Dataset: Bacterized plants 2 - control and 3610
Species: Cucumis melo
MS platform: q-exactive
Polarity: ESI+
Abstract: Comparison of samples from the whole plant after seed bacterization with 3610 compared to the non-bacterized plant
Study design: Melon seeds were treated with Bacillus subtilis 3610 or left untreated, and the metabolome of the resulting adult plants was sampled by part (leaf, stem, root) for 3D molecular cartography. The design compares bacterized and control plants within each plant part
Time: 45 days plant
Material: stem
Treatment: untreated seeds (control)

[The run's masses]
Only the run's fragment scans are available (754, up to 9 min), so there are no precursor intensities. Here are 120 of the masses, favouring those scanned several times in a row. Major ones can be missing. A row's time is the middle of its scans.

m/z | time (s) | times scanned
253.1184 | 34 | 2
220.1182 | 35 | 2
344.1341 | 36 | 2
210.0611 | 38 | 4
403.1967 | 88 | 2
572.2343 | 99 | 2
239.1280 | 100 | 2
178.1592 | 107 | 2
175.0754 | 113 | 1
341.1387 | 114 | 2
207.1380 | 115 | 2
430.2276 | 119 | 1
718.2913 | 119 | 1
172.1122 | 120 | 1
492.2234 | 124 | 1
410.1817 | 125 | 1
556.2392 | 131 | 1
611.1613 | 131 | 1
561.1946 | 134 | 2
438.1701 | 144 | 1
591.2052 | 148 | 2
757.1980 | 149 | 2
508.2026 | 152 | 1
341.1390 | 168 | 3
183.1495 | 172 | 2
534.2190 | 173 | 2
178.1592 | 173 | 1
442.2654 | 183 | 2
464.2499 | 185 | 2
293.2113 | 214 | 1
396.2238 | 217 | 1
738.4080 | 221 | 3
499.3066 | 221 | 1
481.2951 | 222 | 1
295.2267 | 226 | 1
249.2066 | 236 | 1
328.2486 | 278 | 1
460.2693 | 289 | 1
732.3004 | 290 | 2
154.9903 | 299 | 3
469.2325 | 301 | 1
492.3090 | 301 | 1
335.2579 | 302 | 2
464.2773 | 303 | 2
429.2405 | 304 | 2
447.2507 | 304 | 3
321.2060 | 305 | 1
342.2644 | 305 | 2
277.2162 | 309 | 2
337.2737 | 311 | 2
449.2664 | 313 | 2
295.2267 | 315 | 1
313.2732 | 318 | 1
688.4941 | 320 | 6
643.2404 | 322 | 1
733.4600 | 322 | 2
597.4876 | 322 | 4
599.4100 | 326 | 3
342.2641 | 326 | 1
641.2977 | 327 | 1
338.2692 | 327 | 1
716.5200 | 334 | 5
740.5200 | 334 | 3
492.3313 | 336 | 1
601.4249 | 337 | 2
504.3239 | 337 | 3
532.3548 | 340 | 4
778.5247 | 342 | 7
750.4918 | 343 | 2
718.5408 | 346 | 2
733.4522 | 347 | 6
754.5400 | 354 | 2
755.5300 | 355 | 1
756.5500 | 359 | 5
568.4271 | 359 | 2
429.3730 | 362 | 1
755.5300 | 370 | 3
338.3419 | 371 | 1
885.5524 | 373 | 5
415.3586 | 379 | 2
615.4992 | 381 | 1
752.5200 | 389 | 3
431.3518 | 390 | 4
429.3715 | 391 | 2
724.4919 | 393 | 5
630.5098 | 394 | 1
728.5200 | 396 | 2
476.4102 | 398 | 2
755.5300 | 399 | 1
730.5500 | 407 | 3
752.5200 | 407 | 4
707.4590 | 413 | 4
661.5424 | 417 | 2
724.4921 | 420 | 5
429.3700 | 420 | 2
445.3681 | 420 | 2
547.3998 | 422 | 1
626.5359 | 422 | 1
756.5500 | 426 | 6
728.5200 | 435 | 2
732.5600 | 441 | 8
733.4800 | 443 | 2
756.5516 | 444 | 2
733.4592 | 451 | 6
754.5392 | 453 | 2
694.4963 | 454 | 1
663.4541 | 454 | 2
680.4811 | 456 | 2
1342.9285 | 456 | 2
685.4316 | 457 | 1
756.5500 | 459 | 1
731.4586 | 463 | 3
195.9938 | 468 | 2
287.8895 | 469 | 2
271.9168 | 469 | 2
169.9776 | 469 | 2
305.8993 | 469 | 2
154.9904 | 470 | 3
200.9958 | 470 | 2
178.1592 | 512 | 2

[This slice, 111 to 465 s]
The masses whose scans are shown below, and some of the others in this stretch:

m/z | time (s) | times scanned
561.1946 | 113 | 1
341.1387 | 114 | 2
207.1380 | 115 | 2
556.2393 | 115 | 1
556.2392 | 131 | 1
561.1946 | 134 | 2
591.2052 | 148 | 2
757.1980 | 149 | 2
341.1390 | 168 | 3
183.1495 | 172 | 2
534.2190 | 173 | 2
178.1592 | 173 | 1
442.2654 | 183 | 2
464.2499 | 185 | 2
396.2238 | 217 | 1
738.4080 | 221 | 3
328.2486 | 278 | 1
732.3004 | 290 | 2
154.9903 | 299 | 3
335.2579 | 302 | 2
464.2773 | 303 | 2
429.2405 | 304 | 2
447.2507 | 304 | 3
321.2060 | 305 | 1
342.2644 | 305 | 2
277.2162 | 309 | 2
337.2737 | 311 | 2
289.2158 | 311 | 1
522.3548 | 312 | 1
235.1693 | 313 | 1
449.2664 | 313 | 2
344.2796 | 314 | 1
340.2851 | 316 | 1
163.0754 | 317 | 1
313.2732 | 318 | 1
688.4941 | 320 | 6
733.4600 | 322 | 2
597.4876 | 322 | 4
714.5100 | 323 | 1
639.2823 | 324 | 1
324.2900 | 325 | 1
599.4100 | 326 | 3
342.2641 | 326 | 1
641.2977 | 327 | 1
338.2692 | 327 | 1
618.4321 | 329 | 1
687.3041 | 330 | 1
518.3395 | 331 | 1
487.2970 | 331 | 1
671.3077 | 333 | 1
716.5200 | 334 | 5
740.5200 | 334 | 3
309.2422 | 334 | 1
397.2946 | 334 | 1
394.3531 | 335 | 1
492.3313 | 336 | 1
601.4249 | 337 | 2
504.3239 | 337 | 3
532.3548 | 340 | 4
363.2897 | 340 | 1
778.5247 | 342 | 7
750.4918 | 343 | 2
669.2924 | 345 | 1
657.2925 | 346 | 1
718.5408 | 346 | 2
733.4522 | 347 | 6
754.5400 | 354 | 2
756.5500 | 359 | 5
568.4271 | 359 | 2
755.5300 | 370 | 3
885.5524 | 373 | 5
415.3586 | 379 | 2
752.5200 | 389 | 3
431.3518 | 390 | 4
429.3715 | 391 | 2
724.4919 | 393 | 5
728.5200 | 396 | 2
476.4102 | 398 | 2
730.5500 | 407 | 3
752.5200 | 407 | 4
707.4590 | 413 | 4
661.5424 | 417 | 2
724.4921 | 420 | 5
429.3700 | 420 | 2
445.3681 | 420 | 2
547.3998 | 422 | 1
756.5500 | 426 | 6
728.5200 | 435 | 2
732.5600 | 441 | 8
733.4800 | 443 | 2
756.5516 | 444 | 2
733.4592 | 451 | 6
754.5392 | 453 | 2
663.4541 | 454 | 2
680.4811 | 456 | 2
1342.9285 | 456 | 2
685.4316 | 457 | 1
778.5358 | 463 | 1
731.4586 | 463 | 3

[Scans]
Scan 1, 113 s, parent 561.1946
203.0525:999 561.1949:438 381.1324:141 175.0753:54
Likely Tanegoside (Not validated), COc1cc(C2OCC(C(OC3OC(CO)C(O)C(O)C3O)c3ccc(O)c(OC)c3)C2CO)ccc1O or a close isomer (C26H34O12, [M+Na]+). Confidence 0.86. Class: Lignan glycosides.
Fragment ions:
561.1949 C26H34NaO12+ (precursor)
203.0525 C6H12NaO6+
175.0753 C11H11O2+
Structure candidates for C26H34O12 [M+Na]+, most likely first:
Tanegoside (Not validated), COc1cc(C2OCC(C(OC3OC(CO)C(O)C(O)C3O)c3ccc(O)c(OC)c3)C2CO)ccc1O: 0.18
something else: 0.82

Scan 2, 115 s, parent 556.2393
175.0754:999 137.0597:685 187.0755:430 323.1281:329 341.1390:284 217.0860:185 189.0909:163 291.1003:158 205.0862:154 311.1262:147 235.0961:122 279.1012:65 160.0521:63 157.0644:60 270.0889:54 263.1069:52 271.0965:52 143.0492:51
Comes out with scan 1, and the two masses fit one molecule, C26H34O12, as [M+Na]+ there and [M+NH4]+ here. From this scan alone: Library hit: COc1cc(C(O)C2COC(c3ccc(OC4OC(CO)C(O)C(O)C4O)c(OC)c3)C2CO)ccc1O; C26H34O12; [M+NH4]+. The spectrum does not separate it from olivil 4-O-glucopyranoside (COc1cc(CC2(O)COC(c3ccc(OC4OC(CO)C(O)C(O)C4O)c(OC)c3)C2CO)ccc1O). (Lignans, neolignans and related compounds > Lignan glycosides).
Fragment ions:
279.1012 C18H15O3+
271.0965 C16H15O4+
217.0860 C13H13O3+
205.0862 C12H13O3+
189.0909 C12H13O2+
187.0755 C12H11O2+
175.0754 C11H11O2+
157.0644 C11H9O+
137.0597 C8H9O2+

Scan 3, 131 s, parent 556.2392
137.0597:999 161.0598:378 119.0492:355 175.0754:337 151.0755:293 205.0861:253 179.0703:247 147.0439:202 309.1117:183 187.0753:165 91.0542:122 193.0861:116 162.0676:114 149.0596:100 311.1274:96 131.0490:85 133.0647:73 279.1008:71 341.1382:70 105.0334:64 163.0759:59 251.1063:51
Tentatively COc1cc(C(OC2OC(CO)C(O)C(O)C2O)C(CO)Oc2ccc(C=CCO)cc2OC)ccc1O or a related isomer (C26H34O12, [M+NH4]+). Confidence 0.53.
Fragment ions:
279.1008 C18H15O3+
251.1063 C17H15O2+
205.0861 C12H13O3+
193.0861 C11H13O3+
187.0753 C12H11O2+
179.0703 C10H11O3+
175.0754 C11H11O2+
163.0759 C10H11O2+
162.0676 C10H10O2+•
161.0598 C10H9O2+
151.0755 C9H11O2+
149.0596 C9H9O2+
147.0439 C9H7O2+
137.0597 C8H9O2+
133.0647 C9H9O+
131.0490 C9H7O+
119.0492 C8H7O+
105.0334 C7H5O+
91.0542 C7H7+

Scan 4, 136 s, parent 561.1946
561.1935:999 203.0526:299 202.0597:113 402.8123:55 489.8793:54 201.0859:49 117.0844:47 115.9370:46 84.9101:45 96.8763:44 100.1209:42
Comes out with scan 3, and the two masses fit one molecule, C26H34O12, as [M+NH4]+ there and [M+Na]+ here. Tentatively COc1cc(C(OC2OC(CO)C(O)C(O)C2O)C(CO)Oc2ccc(C=CCO)cc2OC)ccc1O or a related isomer (C26H34O12, [M+Na]+). Confidence 0.50.
Fragment ions:
561.1935 C26H34NaO12+ (precursor)
203.0526 C6H12NaO6+
202.0597 C10H11NaO3+•
Structure candidates for C26H34O12 [M+Na]+, most likely first:
COc1cc(C(OC2OC(CO)C(O)C(O)C2O)C(CO)Oc2ccc(C=CCO)cc2OC)ccc1O: 0.15
something else: 0.85

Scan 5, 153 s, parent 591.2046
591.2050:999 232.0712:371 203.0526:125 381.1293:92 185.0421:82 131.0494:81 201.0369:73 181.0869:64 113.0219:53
Tentatively Guaiacylglycerol beta-sinapyl ether 7-O-glucoside, COc1cc(C(OC2OC(CO)C(O)C(O)C2O)C(CO)Oc2c(OC)cc(C=CCO)cc2OC)ccc1O or a related isomer (C27H36O13, [M+Na]+). Confidence 0.64.
Fragment ions:
591.2050 C27H36NaO13+ (precursor)
232.0712 C11H13NaO4+•
203.0526 C6H12NaO6+
201.0369 C6H10NaO6+
185.0421 C6H10NaO5+
181.0869 C10H13O3+
131.0494 C9H7O+
113.0219 C3H6NaO3+

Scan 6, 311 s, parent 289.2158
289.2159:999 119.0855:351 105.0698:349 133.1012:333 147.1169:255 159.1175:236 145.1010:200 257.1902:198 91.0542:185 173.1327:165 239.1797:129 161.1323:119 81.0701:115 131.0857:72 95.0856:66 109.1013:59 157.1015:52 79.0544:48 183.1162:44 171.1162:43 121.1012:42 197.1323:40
The ion is C19H29O2+. Confidence 1.00.
Fragment ions:
289.2159 C19H29O2+ (precursor)
257.1902 C18H25O+ (CH4O lost)
239.1797 C18H23+
173.1327 C13H17+
171.1162 C13H15+
161.1323 C12H17+
159.1175 C12H15+
157.1015 C12H13+
147.1169 C11H15+
145.1010 C11H13+
133.1012 C10H13+
131.0857 C10H11+
121.1012 C9H13+
119.0855 C9H11+
109.1013 C8H13+
105.0698 C8H9+
95.0856 C7H11+
91.0542 C7H7+
81.0701 C6H9+
79.0544 C6H7+

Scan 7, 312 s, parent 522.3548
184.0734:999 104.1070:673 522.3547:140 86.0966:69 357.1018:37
The ion is C26H53NO7P+. Confidence 1.00. Class: Glycerophospholipids.
Fragment ions:
522.3547 C26H53NO7P+ (precursor)
184.0734 C5H15NO4P+
104.1070 C5H14NO+
86.0966 C5H12N+

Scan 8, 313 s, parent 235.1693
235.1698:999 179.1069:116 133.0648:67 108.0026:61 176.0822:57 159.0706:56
The ion is C15H23O2+. Confidence 0.94.
Fragment ions:
235.1698 C15H23O2+ (precursor)
179.1069 C11H15O2+ (C4H8 lost)
133.0648 C9H9O+
Structure candidates for C15H22O2 [M+H]+, most likely first:
3,5-Ditert-butyl-4-hydroxybenzaldehyde, CC(C)(C)c1cc(C=O)cc(C(C)(C)C)c1O: 0.32
something else: 0.68

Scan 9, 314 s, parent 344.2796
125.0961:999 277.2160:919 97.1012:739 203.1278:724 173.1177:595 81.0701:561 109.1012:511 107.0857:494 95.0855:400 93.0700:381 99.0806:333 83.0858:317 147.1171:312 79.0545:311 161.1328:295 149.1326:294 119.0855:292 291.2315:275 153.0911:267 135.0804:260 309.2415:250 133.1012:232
The ion is C19H38NO4+. Confidence 0.97. Class: Fatty Acyls.
Fragment ions:
291.2315 C19H31O2+ (2 H2O + NH3 lost)
277.2160 C18H29O2+
203.1278 C10H19O4+
173.1177 C9H17O3+
161.1328 C12H17+
153.0911 C9H13O2+
149.1326 C11H17+
147.1171 C11H15+
135.0804 C9H11O+
133.1012 C10H13+
125.0961 C8H13O+
119.0855 C9H11+
109.1012 C8H13+
107.0857 C8H11+
99.0806 C6H11O+
97.1012 C7H13+
95.0855 C7H11+
93.0700 C7H9+
83.0858 C6H11+
81.0701 C6H9+
79.0545 C6H7+

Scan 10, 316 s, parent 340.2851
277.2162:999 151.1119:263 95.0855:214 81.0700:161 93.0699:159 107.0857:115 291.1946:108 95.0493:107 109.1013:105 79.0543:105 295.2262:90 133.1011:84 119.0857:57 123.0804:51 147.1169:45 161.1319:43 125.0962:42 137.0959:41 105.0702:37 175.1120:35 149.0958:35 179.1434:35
The ion is C20H38NO3+. Confidence 1.00.
Fragment ions:
295.2262 C18H31O3+ (C2H7N lost)
277.2162 C18H29O2+
161.1319 C12H17+
151.1119 C10H15O+
147.1169 C11H15+
137.0959 C9H13O+
133.1011 C10H13+
125.0962 C8H13O+
123.0804 C8H11O+
119.0857 C9H11+
109.1013 C8H13+
107.0857 C8H11+
95.0855 C7H11+
95.0493 C6H7O+
93.0699 C7H9+
81.0700 C6H9+
79.0543 C6H7+

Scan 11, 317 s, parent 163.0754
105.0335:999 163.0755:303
Likely formula C10H10O2 ([M+H]+, ion C10H11O2+). Confidence 0.97.
Fragment ions:
163.0755 C10H11O2+ (precursor)
105.0335 C7H5O+ (C3H6O lost)
Structure candidates for C10H10O2 [M+H]+, most likely first:
Allyl benzoate, C=CCOC(=O)c1ccccc1: 0.37
Benzoylacetone, CC(=O)CC(=O)c1ccccc1: 0.19
1-(7-methoxycyclohepta-1,3,4,6-tetraen-1-yl)ethanone, COC1=CC=C=CC=C1C(C)=O: 0.15
something else: 0.29

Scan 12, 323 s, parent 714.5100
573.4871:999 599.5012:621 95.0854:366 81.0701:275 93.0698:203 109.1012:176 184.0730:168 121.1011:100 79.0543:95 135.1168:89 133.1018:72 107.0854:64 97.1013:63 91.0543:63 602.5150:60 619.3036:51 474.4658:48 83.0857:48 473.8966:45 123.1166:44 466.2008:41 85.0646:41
The ion is C39H73NO8P+. Confidence 1.00. Class: Glycerophospholipids.
Fragment ions:
602.5150 C38H68NO4+
573.4871 C37H65O4+
474.4658 C32H60NO+
184.0730 C5H15NO4P+
135.1168 C10H15+
133.1018 C10H13+
123.1166 C9H15+
121.1011 C9H13+
109.1012 C8H13+
107.0854 C8H11+
97.1013 C7H13+
95.0854 C7H11+
93.0698 C7H9+
91.0543 C7H7+
85.0646 C5H9O+
83.0857 C6H11+
81.0701 C6H9+
79.0543 C6H7+

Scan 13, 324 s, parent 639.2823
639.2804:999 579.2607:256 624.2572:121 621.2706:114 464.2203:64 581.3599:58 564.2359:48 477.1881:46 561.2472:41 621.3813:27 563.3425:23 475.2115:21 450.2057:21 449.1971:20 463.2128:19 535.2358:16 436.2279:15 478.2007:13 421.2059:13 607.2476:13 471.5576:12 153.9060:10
Likely formula C36H38N4O7 ([M+H]+, ion C36H39N4O7+). Confidence 0.91. Class: Tetrapyrroles and derivatives.
Fragment ions:
639.2804 C36H39N4O7+ (precursor)
624.2572 C35H36N4O7+•
621.2706 C36H37N4O6+ (H2O lost)
579.2607 C34H35N4O5+ (C2H4O2 lost)
564.2359 C33H32N4O5+•
561.2472 C31H35N3O7+•
478.2007 C31H28NO4+
477.1881 C26H27N3O6+•
475.2115 C29H31O6+
450.2057 C30H28NO3+
436.2279 C30H30NO2+

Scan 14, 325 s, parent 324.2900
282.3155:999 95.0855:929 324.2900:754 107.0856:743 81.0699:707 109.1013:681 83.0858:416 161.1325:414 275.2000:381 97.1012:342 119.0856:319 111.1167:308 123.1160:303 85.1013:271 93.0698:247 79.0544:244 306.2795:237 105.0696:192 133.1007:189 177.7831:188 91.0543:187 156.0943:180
The ion is C20H38NO2+. Confidence 1.00.
Fragment ions:
324.2900 C20H38NO2+ (precursor)
306.2795 C20H36NO+ (H2O lost)
161.1325 C12H17+
133.1007 C10H13+
123.1160 C9H15+
119.0856 C9H11+
111.1167 C8H15+
109.1013 C8H13+
107.0856 C8H11+
105.0696 C8H9+
97.1012 C7H13+
95.0855 C7H11+
93.0698 C7H9+
91.0543 C7H7+
85.1013 C6H13+
83.0858 C6H11+
81.0699 C6H9+
79.0544 C6H7+

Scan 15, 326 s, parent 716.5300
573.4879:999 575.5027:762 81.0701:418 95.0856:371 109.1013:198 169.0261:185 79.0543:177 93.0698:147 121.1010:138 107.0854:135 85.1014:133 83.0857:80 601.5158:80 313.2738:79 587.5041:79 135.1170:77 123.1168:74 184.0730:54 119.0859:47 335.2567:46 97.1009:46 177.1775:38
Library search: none. Candidate ion formulas, none certain: C39H74NO10+, score 0.37. Fragments with one fitting formula: 135.1170 C10H15+, 123.1168 C9H15+, 121.1010 C9H13+, 109.1013 C8H13+, 107.0854 C8H11+, 95.0856 C7H11+, 93.0698 C7H9+, 85.1014 C6H13+, 83.0857 C6H11+, 81.0701 C6H9+, 79.0543 C6H7+.

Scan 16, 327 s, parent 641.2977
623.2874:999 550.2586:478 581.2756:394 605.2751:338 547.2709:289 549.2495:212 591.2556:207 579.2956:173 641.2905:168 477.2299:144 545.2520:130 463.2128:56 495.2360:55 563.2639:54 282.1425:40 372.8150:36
Likely formula C36H40N4O7 ([M+H]+, ion C36H41N4O7+). Confidence 0.95. Class: Tetrapyrroles and derivatives.
Fragment ions:
641.2905 C36H41N4O7+ (precursor)
623.2874 C36H39N4O6+ (H2O lost)
605.2751 C36H37N4O5+ (2 H2O lost)
581.2756 C34H37N4O5+ (C2H4O2 lost)
579.2956 C35H39N4O4+ (CH2O3 lost)
563.2639 C34H35N4O4+ (C2H6O3 lost)
550.2586 C35H36NO5+ (CH5N3O2 lost)
549.2495 C33H33N4O4+ (C3H8O3 lost)

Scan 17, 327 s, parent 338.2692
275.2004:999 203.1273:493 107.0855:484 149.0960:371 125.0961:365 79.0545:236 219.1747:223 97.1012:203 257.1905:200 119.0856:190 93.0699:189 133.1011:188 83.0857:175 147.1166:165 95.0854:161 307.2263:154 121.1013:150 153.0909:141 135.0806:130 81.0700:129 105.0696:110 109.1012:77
The ion is C20H36NO3+. Confidence 0.99.
Fragment ions:
307.2263 C19H31O3+ (CH5N lost)
275.2004 C18H27O2+
257.1905 C18H25O+
219.1747 C15H23O+
153.0909 C9H13O2+
149.0960 C10H13O+
147.1166 C11H15+
135.0806 C9H11O+
133.1011 C10H13+
125.0961 C8H13O+
121.1013 C9H13+
119.0856 C9H11+
109.1012 C8H13+
107.0855 C8H11+
105.0696 C8H9+
97.1012 C7H13+
95.0854 C7H11+
93.0699 C7H9+
83.0857 C6H11+
81.0700 C6H9+
79.0545 C6H7+

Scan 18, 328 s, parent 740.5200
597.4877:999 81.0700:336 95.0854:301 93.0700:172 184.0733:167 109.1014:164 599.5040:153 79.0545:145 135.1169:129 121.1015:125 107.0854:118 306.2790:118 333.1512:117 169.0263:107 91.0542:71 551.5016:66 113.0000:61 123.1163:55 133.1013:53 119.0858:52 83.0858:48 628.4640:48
Tentative composition C41H75NO8P+. Confidence 0.66.
Fragment ions:
599.5040 C39H67O4+
597.4877 C39H65O4+
306.2790 C20H36NO+
184.0733 C5H15NO4P+
169.0263 C4H10O5P+
135.1169 C10H15+
133.1013 C10H13+
123.1163 C9H15+
121.1015 C9H13+
119.0858 C9H11+
113.0000 CH6O4P+
109.1014 C8H13+
107.0854 C8H11+
95.0854 C7H11+
93.0700 C7H9+
91.0542 C7H7+
83.0858 C6H11+
81.0700 C6H9+
79.0545 C6H7+

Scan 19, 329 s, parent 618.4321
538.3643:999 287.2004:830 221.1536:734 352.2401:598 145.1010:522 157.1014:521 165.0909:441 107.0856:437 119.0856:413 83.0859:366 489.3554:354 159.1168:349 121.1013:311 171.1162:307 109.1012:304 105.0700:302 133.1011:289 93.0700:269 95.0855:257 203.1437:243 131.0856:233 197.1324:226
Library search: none. Formula: undetermined. Fragments with one fitting formula: 159.1168 C12H15+, 157.1014 C12H13+, 145.1010 C11H13+, 133.1011 C10H13+, 131.0856 C10H11+, 121.1013 C9H13+, 119.0856 C9H11+, 109.1012 C8H13+, 107.0856 C8H11+, 105.0700 C8H9+, 95.0855 C7H11+, 93.0700 C7H9+, 83.0859 C6H11+.

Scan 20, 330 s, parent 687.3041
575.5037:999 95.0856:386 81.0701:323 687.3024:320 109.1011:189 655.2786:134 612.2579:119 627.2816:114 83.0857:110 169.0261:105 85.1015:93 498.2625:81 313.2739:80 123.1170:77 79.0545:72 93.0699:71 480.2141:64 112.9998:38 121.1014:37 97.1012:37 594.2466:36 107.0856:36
Tentative composition C37H43N4O9+. This spectrum alone may not be enough to confirm it. Confidence 0.53.
Fragment ions:
687.3024 C37H43N4O9+ (precursor)
627.2816 C35H39N4O7+ (C2H4O2 lost)
480.2141 C26H30N3O6+
123.1170 C9H15+
109.1011 C8H13+
95.0856 C7H11+
93.0699 C7H9+
85.1015 C6H13+
83.0857 C6H11+
81.0701 C6H9+
79.0545 C6H7+

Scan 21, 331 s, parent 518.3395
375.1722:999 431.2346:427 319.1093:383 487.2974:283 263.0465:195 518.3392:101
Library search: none. Candidate ion formulas, none certain: C30H49NO4P+, score 0.39. Losses from the precursor: CH5N to 487.2974.

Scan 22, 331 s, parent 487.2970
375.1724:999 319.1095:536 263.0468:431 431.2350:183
[M+H]+ of C29H43O4P; best candidate, uncertain: CC(C)(C)c1cc2c(c(C(C)(C)C)c1)OP(=O)(O)Oc1c(cc(C(C)(C)C)cc1C(C)(C)C)C2. Confidence 0.54. Class: Organic phosphoric acids and derivatives.
Fragment ions:
431.2350 C25H36O4P+ (C4H8 lost)
375.1724 C21H28O4P+
319.1095 C17H20O4P+
263.0468 C13H12O4P+
Structure candidates for C29H43O4P [M+H]+, most likely first:
CC(C)(C)c1cc2c(c(C(C)(C)C)c1)OP(=O)(O)Oc1c(cc(C(C)(C)C)cc1C(C)(C)C)C2: 0.54
CC(C)(C)c1ccc2c(C(C)(C)C)c1Cc1c(C(C)(C)C)ccc(c1C(C)(C)C)OP(=O)(O)O2: 0.04
COP1(=O)Oc2c(cc(C(C)(C)C)cc2C(C)(C)C)-c2cc(C(C)(C)C)cc(C(C)(C)C)c2O1: 0.04
CC(C)(C)c1cc2c(c(C(C)(C)C)c1)Cc1c(cc(C(C)(C)C)cc1C(C)(C)C)OP(=O)(O)O2: 0.04
something else: 0.34

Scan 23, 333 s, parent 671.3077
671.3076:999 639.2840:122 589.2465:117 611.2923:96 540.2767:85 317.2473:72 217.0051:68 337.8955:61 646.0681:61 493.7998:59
The ion is C37H43N4O8+. A better scan would help confirm this.

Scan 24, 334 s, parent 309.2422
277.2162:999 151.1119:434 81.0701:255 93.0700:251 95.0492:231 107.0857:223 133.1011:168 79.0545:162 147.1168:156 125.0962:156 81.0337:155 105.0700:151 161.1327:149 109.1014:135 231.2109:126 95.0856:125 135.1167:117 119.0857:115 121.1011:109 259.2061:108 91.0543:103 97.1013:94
The ion is C19H33O3+. Confidence 1.00. Class: Fatty Acyls.
Fragment ions:
277.2162 C18H29O2+ (CH4O lost)
259.2061 C18H27O+
231.2109 C17H27+ (C2H6O3 lost)
161.1327 C12H17+
151.1119 C10H15O+
147.1168 C11H15+
135.1167 C10H15+
133.1011 C10H13+
125.0962 C8H13O+
121.1011 C9H13+
119.0857 C9H11+
109.1014 C8H13+
107.0857 C8H11+
105.0700 C8H9+
97.1013 C7H13+
95.0856 C7H11+
95.0492 C6H7O+
93.0700 C7H9+
91.0543 C7H7+
81.0701 C6H9+
81.0337 C5H5O+
79.0545 C6H7+

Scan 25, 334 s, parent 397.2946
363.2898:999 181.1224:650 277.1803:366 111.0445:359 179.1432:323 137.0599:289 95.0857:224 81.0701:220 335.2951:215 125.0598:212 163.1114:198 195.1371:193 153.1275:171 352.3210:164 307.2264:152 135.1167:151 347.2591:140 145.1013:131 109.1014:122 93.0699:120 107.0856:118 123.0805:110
Ion C23H41O5+; neutral C23H40O5, RDBE 4; structure open.
Fragment ions:
347.2591 C22H35O3+
335.2951 C22H39O2+ (CH2O3 lost)
307.2264 C19H31O3+ (C4H10O2 lost)
195.1371 C12H19O2+
181.1224 C11H17O2+
179.1432 C12H19O+
163.1114 C11H15O+
153.1275 C10H17O+
145.1013 C11H13+
137.0599 C8H9O2+
135.1167 C10H15+
125.0598 C7H9O2+
123.0805 C8H11O+
111.0445 C6H7O2+
109.1014 C8H13+
107.0856 C8H11+
95.0857 C7H11+
93.0699 C7H9+
81.0701 C6H9+

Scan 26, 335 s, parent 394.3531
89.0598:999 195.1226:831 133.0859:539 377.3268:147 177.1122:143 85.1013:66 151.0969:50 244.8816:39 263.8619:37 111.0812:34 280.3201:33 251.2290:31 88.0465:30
Likely formula C21H44O5 ([M+NH4]+, ion C21H48NO5+). Confidence 0.97. Class: Organooxygen compounds.
Fragment ions:
377.3268 C21H45O5+ (NH3 lost)
195.1226 C8H19O5+
151.0969 C6H15O4+
85.1013 C6H13+
Structure candidates for C21H44O5 [M+NH4]+, most likely first:
2-[2-[2-(2-tridecoxyethoxy)ethoxy]ethoxy]ethanol, CCCCCCCCCCCCCOCCOCCOCCOCCO: 0.13
2-[2-[2-(2-tridecan-7-yloxyethoxy)ethoxy]ethoxy]ethanol, CCCCCCC(CCCCCC)OCCOCCOCCOCCO: 0.06
CCCCCCCCCCCC(C)OCCOCCOCCOCCO (in silico): 0.04
something else: 0.77

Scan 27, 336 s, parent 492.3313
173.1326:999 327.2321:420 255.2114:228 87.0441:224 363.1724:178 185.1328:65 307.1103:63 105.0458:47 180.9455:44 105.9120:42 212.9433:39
Likely formula C28H42O6 ([M+NH4]+, ion C28H46NO6+). Confidence 0.98. Class: Prenol lipids.
Fragment ions:
327.2321 C22H31O2+
255.2114 C19H27+
185.1328 C14H17+
173.1326 C13H17+
87.0441 C4H7O2+
Structure candidates for C28H42O6 [M+NH4]+, most likely first:
CC(=O)OCCOCCOCCOC(=O)C1(C)CCCC2(C)c3ccc(C(C)C)cc3CCC12 (in silico): 0.23
something else: 0.77

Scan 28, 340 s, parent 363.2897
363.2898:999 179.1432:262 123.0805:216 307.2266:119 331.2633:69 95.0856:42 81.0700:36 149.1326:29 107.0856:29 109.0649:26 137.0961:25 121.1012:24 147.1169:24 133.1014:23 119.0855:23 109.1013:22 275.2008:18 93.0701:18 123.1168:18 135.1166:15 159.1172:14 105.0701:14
The ion is C23H39O3+. Confidence 0.96. Class: Fatty Acyls.
Fragment ions:
363.2898 C23H39O3+ (precursor)
331.2633 C22H35O2+ (CH4O lost)
307.2266 C19H31O3+ (C4H8 lost)
275.2008 C18H27O2+ (C5H12O lost)
179.1432 C12H19O+
159.1172 C12H15+
149.1326 C11H17+
147.1169 C11H15+
137.0961 C9H13O+
135.1166 C10H15+
133.1014 C10H13+
123.1168 C9H15+
123.0805 C8H11O+
121.1012 C9H13+
119.0855 C9H11+
109.1013 C8H13+
109.0649 C7H9O+
107.0856 C8H11+
105.0701 C8H9+
95.0856 C7H11+
93.0701 C7H9+
81.0700 C6H9+

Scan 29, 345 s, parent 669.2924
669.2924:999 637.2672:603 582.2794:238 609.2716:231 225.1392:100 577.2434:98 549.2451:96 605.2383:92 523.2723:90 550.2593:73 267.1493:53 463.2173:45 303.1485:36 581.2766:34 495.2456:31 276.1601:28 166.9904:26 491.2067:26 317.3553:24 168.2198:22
Likely formula C37H40N4O8 ([M+H]+, ion C37H41N4O8+). Confidence 0.96. Class: Tetrapyrroles and derivatives.
Fragment ions:
669.2924 C37H41N4O8+ (precursor)
637.2672 C36H37N4O7+ (CH4O lost)
609.2716 C35H37N4O6+ (C2H4O2 lost)
605.2383 C35H33N4O6+
581.2766 C34H37N4O5+ (C3H4O3 lost)
577.2434 C34H33N4O5+ (C3H8O3 lost)
550.2593 C35H36NO5+
523.2723 C34H37NO4+•
463.2173 C34H27N2+
303.1485 C20H19N2O+
276.1601 C16H22NO3+
267.1493 C17H19N2O+
225.1392 C15H17N2+

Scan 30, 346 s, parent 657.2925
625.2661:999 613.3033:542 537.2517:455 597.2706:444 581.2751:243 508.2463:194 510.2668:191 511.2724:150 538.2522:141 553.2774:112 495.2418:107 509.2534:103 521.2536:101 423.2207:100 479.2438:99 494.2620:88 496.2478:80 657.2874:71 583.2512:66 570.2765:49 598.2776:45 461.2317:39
Likely formula C36H40N4O8 ([M+H]+, ion C36H41N4O8+). Confidence 0.93. Class: Tetrapyrroles and derivatives.
Fragment ions:
657.2874 C36H41N4O8+ (precursor)
625.2661 C35H37N4O7+ (CH4O lost)
613.3033 C35H41N4O6+ (CO2 lost)
597.2706 C34H37N4O6+ (C2H4O2 lost)
581.2751 C34H37N4O5+ (C2H4O3 lost)
537.2517 C34H35NO5+•
511.2724 C33H37NO4+•
496.2478 C32H34NO4+
495.2418 C35H31N2O+

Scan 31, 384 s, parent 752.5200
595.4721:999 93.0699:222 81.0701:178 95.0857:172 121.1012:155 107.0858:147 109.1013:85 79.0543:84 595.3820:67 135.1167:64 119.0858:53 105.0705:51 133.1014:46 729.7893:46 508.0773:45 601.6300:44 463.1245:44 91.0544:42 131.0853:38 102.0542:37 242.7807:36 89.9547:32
The ion is C42H75NO8P+. Confidence 0.91.
Fragment ions:
595.4721 C39H63O4+
135.1167 C10H15+
133.1014 C10H13+
121.1012 C9H13+
119.0858 C9H11+
109.1013 C8H13+
107.0858 C8H11+
105.0705 C8H9+
95.0857 C7H11+
93.0699 C7H9+
91.0544 C7H7+
81.0701 C6H9+
79.0543 C6H7+

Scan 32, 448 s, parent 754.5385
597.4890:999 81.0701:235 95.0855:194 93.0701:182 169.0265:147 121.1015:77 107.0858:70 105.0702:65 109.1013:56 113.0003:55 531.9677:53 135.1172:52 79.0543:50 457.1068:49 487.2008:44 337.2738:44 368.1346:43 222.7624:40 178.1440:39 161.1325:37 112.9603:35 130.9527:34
Likely the lipid PA 39:5 (C42H73O8P, [M+NH4]+). Confidence 0.80.
Fragment ions:
597.4890 C39H65O4+
337.2738 C21H37O3+
169.0265 C4H10O5P+
135.1172 C10H15+
121.1015 C9H13+
113.0003 CH6O4P+
109.1013 C8H13+
107.0858 C8H11+
105.0702 C8H9+
95.0855 C7H11+
93.0701 C7H9+
81.0701 C6H9+
79.0543 C6H7+

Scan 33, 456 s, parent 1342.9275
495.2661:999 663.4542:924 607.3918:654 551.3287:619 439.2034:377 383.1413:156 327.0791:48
Tentative composition C84H130NO8P2+. Another ion of the same compound would help confirm this. Some main peaks are unassigned, so the spectrum may be mixed.

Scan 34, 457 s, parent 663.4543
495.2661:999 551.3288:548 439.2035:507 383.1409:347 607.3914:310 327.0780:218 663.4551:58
[M+H]+ of Tris(2,4-di-tert-butylphenyl)phosphate (C42H63O4P); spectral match. CC(C)(C)c1ccc(OP(=O)(Oc2ccc(C(C)(C)C)cc2C(C)(C)C)Oc2ccc(C(C)(C)C)cc2C(C)(C)C)c(C(C)(C)C)c1. Compound class: Organic acids and derivatives / Organic phosphoric acids and derivatives.
Fragment ions:
663.4551 C42H64O4P+ (precursor)
607.3914 C38H56O4P+ (C4H8 lost)
551.3288 C34H48O4P+
495.2661 C30H40O4P+
439.2035 C26H32O4P+
383.1409 C22H24O4P+

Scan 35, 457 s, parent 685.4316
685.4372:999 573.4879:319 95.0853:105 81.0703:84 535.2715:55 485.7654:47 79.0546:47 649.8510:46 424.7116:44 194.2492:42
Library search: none. Formula: undetermined. Fragments with one fitting formula: 95.0853 C7H11+, 81.0703 C6H9+, 79.0546 C6H7+.

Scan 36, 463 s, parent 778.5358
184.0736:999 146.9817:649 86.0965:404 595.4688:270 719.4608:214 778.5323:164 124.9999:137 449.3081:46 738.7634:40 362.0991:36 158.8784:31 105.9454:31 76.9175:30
The ion is C42H78NNaO8P+. Confidence 0.97. Class: Glycerophospholipids.
Fragment ions:
778.5323 C42H78NNaO8P+ (precursor)
719.4608 C39H69NaO8P+ (C3H9N lost)
146.9817 C2H5NaO4P+
86.0965 C5H12N+

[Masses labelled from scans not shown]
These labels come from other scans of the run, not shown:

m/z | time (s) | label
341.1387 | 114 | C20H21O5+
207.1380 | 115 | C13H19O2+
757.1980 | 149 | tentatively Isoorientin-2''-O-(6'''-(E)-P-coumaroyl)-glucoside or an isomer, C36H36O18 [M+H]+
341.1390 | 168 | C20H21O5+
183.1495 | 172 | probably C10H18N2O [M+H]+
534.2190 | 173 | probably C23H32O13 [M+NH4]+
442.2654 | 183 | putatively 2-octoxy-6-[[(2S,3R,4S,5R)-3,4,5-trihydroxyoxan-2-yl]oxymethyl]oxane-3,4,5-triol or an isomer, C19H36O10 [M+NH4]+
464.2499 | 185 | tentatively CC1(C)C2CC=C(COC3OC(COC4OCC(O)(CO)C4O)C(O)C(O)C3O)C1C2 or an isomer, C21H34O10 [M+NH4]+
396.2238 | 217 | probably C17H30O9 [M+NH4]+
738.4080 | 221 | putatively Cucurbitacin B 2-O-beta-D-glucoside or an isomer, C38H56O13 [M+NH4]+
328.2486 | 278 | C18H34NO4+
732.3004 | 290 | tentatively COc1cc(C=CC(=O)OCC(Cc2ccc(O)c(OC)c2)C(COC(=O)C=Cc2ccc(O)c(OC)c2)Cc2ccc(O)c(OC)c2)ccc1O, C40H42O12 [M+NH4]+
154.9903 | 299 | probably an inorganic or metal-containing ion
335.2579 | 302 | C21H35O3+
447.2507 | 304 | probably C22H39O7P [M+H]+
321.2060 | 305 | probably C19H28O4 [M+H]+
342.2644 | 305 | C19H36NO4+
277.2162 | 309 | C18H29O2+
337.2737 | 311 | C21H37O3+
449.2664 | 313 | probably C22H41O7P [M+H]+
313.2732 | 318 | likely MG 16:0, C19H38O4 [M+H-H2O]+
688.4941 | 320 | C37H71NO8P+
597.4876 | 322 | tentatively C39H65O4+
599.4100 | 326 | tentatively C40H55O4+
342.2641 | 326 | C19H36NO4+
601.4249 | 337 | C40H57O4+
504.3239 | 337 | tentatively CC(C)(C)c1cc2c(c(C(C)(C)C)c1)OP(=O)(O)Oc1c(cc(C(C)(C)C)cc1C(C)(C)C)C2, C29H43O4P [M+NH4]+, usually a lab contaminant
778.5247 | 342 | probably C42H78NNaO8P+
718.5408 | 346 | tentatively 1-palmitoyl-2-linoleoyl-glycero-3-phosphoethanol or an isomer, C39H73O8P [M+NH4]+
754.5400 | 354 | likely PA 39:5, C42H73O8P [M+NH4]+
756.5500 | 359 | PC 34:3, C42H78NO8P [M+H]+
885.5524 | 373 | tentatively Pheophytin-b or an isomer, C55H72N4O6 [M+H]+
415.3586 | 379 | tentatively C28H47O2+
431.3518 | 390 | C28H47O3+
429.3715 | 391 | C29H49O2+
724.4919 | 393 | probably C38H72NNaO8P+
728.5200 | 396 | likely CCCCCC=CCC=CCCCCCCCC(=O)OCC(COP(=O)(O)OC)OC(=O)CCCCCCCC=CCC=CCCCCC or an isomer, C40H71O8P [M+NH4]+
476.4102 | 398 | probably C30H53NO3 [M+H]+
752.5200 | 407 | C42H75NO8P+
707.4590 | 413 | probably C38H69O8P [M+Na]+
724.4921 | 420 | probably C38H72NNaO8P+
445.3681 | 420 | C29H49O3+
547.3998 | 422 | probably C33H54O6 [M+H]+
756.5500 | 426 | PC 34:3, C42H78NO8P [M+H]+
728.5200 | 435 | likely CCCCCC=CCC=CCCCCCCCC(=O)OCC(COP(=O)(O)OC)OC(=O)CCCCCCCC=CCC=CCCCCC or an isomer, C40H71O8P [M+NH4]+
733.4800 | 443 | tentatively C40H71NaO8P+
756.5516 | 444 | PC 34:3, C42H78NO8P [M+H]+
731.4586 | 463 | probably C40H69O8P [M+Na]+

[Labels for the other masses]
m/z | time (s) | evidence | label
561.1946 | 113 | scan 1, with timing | likely Tanegoside (Not validated) or an isomer, C26H34O12 [M+Na]+, though it may just be [M+Na]+ of the molecule that gives 556.2393 (C26H34O12)
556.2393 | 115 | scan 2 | putatively COc1cc(C(O)C2COC(c3ccc(OC4OC(CO)C(O)C(O)C4O)c(OC)c3)C2CO)ccc1O or an isomer, C26H34O12 [M+NH4]+
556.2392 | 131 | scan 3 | tentatively COc1cc(C(OC2OC(CO)C(O)C(O)C2O)C(CO)Oc2ccc(C=CCO)cc2OC)ccc1O or an isomer, C26H34O12 [M+NH4]+
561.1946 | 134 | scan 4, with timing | probably [M+Na]+ of the molecule that gives 556.2392 (C26H34O12)
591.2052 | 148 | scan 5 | tentatively Guaiacylglycerol beta-sinapyl ether 7-O-glucoside or an isomer, C27H36O13 [M+Na]+
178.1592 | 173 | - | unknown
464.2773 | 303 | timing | probably [M+NH4]+ of the molecule that gives 447.2507 (C22H39O7P)
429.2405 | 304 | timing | probably [M+H-H2O]+ of the molecule that gives 447.2507 (C22H39O7P)
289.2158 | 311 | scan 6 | C19H29O2+
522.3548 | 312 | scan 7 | C26H53NO7P+
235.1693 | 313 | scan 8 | C15H23O2+
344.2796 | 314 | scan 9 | C19H38NO4+
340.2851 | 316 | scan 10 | C20H38NO3+
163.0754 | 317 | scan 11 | probably C10H10O2 [M+H]+
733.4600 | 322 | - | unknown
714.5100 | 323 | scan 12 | C39H73NO8P+
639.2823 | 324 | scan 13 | probably C36H38N4O7 [M+H]+
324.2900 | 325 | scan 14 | C20H38NO2+
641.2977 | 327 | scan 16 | probably C36H40N4O7 [M+H]+
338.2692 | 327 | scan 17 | C20H36NO3+
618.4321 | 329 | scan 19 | unknown
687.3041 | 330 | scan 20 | tentatively C37H43N4O9+
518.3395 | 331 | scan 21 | unknown
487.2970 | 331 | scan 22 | tentatively CC(C)(C)c1cc2c(c(C(C)(C)C)c1)OP(=O)(O)Oc1c(cc(C(C)(C)C)cc1C(C)(C)C)C2, C29H43O4P [M+H]+, usually a lab contaminant
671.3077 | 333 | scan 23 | probably C37H43N4O8+
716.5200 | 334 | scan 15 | unknown
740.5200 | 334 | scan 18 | tentatively C41H75NO8P+
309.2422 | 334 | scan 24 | C19H33O3+
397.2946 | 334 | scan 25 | C23H41O5+
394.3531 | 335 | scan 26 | probably C21H44O5 [M+NH4]+
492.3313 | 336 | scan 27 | probably C28H42O6 [M+NH4]+
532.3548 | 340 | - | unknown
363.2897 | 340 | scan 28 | C23H39O3+
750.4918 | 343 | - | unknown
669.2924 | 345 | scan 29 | probably C37H40N4O8 [M+H]+
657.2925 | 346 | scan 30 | probably C36H40N4O8 [M+H]+
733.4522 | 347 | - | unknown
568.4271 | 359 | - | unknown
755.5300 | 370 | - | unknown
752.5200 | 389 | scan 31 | C42H75NO8P+
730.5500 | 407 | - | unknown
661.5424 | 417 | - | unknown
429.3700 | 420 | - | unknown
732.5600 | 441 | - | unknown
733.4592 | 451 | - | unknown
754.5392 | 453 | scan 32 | likely PA 39:5, C42H73O8P [M+NH4]+
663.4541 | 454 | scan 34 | putatively Tris(2,4-di-tert-butylphenyl)phosphate, C42H63O4P [M+H]+, usually a lab contaminant
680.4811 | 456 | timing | probably [M+NH4]+ of the molecule that gives 663.4541 (putatively Tris(2,4-di-tert-butylphenyl)phosphate), usually a lab contaminant
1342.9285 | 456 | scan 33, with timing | probably [2M+NH4]+ of the molecule that gives 663.4541 (putatively Tris(2,4-di-tert-butylphenyl)phosphate), usually a lab contaminant
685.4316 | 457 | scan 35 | unknown
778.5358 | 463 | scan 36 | C42H78NNaO8P+

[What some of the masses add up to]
- At 131 s, 2 masses probably come from one molecule, tentatively COc1cc(C(OC2OC(CO)C(O)C(O)C2O)C(CO)Oc2ccc(C=CCO)cc2OC)ccc1O or an isomer (C26H34O12): 556.2392 [M+NH4]+ and 561.1946 [M+Na]+.
- At 304 s, 3 masses probably come from one molecule, C22H39O7P: 447.2507 [M+H]+, 464.2773 [M+NH4]+ and 429.2405 [M+H-H2O]+.
- At 454 s, 3 masses probably come from one molecule, putatively Tris(2,4-di-tert-butylphenyl)phosphate (C42H63O4P), usually a lab contaminant: 663.4541 [M+H]+, 680.4811 [M+NH4]+ and 1342.9285 [2M+NH4]+.